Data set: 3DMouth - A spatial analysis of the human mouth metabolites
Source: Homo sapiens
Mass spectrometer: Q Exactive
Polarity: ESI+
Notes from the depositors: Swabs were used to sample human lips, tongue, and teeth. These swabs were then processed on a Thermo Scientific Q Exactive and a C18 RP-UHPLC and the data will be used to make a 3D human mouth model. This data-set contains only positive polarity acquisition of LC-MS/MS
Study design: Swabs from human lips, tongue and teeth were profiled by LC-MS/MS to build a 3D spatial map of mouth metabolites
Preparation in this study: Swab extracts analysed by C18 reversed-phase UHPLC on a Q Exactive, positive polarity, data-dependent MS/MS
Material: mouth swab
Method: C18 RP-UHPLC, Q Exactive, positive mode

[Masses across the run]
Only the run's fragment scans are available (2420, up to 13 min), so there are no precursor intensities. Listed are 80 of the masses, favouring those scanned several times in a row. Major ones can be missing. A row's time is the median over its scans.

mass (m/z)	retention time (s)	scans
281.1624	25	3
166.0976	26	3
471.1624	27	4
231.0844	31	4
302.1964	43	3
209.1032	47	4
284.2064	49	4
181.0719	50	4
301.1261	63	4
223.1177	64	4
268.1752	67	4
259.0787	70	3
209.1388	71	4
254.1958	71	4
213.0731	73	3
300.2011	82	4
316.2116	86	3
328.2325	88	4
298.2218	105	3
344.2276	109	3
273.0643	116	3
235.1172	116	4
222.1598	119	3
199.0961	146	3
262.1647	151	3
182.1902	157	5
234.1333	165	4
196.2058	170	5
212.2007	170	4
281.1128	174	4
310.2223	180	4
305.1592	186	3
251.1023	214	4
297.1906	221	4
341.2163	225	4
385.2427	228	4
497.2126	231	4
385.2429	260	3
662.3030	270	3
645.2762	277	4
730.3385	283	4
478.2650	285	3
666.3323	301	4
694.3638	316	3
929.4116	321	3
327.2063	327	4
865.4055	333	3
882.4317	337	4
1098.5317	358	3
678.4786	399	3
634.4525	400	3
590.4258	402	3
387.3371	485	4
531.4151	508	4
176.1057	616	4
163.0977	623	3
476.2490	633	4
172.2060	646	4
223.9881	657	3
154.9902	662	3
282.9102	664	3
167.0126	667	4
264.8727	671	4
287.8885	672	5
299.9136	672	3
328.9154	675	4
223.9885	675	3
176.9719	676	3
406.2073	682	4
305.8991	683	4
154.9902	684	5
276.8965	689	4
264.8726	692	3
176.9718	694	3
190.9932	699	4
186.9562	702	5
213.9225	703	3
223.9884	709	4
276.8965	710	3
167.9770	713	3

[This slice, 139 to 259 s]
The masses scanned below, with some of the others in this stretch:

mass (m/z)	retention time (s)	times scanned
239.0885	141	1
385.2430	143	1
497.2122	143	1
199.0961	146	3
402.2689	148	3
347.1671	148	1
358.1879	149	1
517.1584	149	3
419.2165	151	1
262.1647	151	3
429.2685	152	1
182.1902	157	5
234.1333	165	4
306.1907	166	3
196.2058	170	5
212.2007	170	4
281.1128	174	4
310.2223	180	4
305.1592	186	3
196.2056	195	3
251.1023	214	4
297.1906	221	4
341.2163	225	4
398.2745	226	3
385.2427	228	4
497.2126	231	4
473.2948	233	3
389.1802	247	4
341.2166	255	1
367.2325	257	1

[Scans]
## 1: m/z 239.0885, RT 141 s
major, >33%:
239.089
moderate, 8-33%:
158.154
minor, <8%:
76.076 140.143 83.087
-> Ion formula C10H16NaO5+; adduct and structure open. Another ion of the same compound would help confirm this.

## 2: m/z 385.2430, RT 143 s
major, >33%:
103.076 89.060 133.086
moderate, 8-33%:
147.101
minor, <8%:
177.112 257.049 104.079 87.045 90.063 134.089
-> [M+H]+ of C17H36O9; best candidate, uncertain: COCCOCCOCCOCCOCCOCCOCCOCCO. Estimated probability 0.53.
Structure candidates for C17H36O9 [M+H]+, most likely first: 0.53 COCCOCCOCCOCCOCCOCCOCCOCCO | 0.47 none of these
Fragment ions: 177.112: C8H17O4+ | 147.101: C7H15O3+ | 103.076: C5H11O2+ | 89.060: C4H9O2+ | 87.045: C4H7O2+

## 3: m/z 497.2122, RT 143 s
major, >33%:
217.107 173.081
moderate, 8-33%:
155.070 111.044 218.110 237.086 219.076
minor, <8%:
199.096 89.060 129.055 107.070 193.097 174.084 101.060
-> Probably not a sample metabolite as such: magnesium adduct ion, MgC17H37N4O9S+. This scan alone may not settle the call. Estimated probability 0.53.

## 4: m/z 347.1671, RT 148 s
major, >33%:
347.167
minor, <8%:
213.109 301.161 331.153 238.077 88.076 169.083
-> Ion C14H28NaO8+, likely [M+Na]+ of C14H28O8; structure open. Another ion of the same compound would help confirm this. Estimated probability 0.72.
Fragment ions: 347.167: C14H28NaO8+ precursor | 301.161: C13H26NaO6+ (loss of CH2O2) | 213.109: C9H18NaO4+ | 169.083: C7H14NaO3+

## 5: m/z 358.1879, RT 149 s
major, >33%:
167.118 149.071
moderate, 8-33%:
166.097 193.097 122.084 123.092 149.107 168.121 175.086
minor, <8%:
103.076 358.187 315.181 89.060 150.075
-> Ion C18H24N5O3+, likely [M+H]+ of C18H23N5O3; structure open. Estimated probability 0.86.
Fragment ions: 358.187: C18H24N5O3+ precursor | 315.181: C17H23N4O2+ (loss of HNCO) | 193.097: C10H13N2O2+ | 175.086: C10H11N2O+ | 167.118: C9H15N2O+ | 166.097: C8H12N3O+ | 149.107: C9H13N2+ | 149.071: C8H9N2O+ | 123.092: C7H11N2+ | 103.076: C5H11O2+

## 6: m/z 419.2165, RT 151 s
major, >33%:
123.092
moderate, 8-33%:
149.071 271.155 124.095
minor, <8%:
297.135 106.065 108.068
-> Tentatively Cc1ccc(NC(=O)NC(C)c2ccccn2)cc1NC(=O)NC(C)c1ccccn1 or a related isomer (C23H26N6O2, [M+H]+). Estimated probability 0.51.
Fragment ions: 297.135: C16H17N4O2+ | 271.155: C15H19N4O+ | 149.071: C8H9N2O+ | 123.092: C7H11N2+ | 106.065: C7H8N+

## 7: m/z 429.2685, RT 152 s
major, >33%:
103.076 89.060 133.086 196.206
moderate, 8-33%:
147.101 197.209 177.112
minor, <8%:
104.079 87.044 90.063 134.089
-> [M+H]+ of C19H40O10, probably nonaethylene glycol monomethyl ether, COCCOCCOCCOCCOCCOCCOCCOCCOCCO. Estimated probability 0.76.
Structure candidates for C19H40O10 [M+H]+, most likely first: 0.76 nonaethylene glycol monomethyl ether, COCCOCCOCCOCCOCCOCCOCCOCCOCCO | 0.24 none of these
Fragment ions: 177.112: C8H17O4+ | 147.101: C7H15O3+ (piece *CCOCCOCCOC) | 103.076: C5H11O2+ (piece *CCOCCOC) | 89.060: C4H9O2+ | 87.044: C4H7O2+

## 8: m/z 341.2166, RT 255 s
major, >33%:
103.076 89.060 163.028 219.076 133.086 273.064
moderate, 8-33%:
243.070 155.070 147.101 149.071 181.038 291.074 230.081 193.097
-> Tentatively COCCOCCOCCOCCOCCOCCOCCO or a related isomer (C15H32O8, [M+H]+). Estimated probability 0.51. Likely class: Organooxygen compounds.
Structure candidates for C15H32O8 [M+H]+, most likely first: 0.27 COCCOCCOCCOCCOCCOCCOCCO | 0.73 none of these
Fragment ions: 147.101: C7H15O3+ | 103.076: C5H11O2+ | 89.060: C4H9O2+

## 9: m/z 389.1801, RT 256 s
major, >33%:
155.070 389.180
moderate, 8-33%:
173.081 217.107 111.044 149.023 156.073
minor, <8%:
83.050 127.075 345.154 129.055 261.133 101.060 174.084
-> Tentatively 1,4,7,14,17-pentaoxacyclotricosane-8,13,18,23-tetrone, O=C1CCCCC(=O)OCCOC(=O)CCCCC(=O)OCCOCCO1 or a related isomer (C18H28O9, [M+H]+). Estimated probability 0.52.
Structure candidates for C18H28O9 [M+H]+, most likely first: 0.38 1,4,7,14,17-pentaoxacyclotricosane-8,13,18,23-tetrone, O=C1CCCCC(=O)OCCOC(=O)CCCCC(=O)OCCOCCO1 | 0.62 none of these
Fragment ions: 389.180: C18H29O9+ precursor | 345.154: C16H25O8+ (loss of C2H4O) | 261.133: C12H21O6+ | 217.107: C10H17O5+ | 149.023: C8H5O3+ | 129.055: C6H9O3+ | 127.075: C7H11O2+ | 111.044: C6H7O2+ | 83.050: C5H7O+

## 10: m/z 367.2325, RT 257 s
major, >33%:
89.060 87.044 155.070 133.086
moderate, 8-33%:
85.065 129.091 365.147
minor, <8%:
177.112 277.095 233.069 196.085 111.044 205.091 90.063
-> Ion C17H35O8+, likely [M+H]+ of C17H34O8; structure open. Estimated probability 0.82.
Fragment ions: 177.112: C8H17O4+ | 129.091: C7H13O2+ | 111.044: C6H7O2+ | 89.060: C4H9O2+ | 87.044: C4H7O2+ | 85.065: C5H9O+

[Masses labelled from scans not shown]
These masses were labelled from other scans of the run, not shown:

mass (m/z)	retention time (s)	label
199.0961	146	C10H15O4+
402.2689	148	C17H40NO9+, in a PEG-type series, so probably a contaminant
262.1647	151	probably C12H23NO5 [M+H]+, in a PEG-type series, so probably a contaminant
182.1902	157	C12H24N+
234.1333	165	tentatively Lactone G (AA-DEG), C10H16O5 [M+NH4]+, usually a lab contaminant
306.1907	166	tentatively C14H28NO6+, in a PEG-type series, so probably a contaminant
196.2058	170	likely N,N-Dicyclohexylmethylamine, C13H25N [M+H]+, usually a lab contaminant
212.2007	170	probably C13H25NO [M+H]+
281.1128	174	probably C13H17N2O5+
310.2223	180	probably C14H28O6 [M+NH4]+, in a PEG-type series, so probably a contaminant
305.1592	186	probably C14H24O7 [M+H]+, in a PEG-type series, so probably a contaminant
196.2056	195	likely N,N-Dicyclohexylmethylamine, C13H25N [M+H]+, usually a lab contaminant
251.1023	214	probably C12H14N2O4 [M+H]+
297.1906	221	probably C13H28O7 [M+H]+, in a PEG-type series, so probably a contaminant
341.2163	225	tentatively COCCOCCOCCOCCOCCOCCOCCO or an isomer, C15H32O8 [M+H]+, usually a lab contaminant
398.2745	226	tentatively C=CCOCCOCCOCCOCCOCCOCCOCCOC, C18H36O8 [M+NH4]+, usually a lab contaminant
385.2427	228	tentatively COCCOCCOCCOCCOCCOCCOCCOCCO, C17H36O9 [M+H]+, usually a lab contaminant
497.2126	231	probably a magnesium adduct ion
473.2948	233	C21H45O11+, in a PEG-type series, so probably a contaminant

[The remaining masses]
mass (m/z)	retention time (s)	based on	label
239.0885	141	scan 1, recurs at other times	probably C10H16NaO5+ (perhaps background, or a peak's tail)
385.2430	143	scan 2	tentatively COCCOCCOCCOCCOCCOCCOCCOCCO, C17H36O9 [M+H]+, usually a lab contaminant
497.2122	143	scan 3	probably a magnesium adduct ion
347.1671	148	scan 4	probably C14H28O8 [M+Na]+
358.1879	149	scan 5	probably C18H23N5O3 [M+H]+
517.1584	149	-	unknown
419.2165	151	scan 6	tentatively Cc1ccc(NC(=O)NC(C)c2ccccn2)cc1NC(=O)NC(C)c1ccccn1 or an isomer, C23H26N6O2 [M+H]+
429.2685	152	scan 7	likely nonaethylene glycol monomethyl ether, C19H40O10 [M+H]+, usually a lab contaminant
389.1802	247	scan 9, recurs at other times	tentatively 1,4,7,14,17-pentaoxacyclotricosane-8,13,18,23-tetrone or an isomer, C18H28O9 [M+H]+, usually a lab contaminant (perhaps background, or a peak's tail)
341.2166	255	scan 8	tentatively COCCOCCOCCOCCOCCOCCOCCO or an isomer, C15H32O8 [M+H]+, usually a lab contaminant
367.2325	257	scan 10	probably C17H34O8 [M+H]+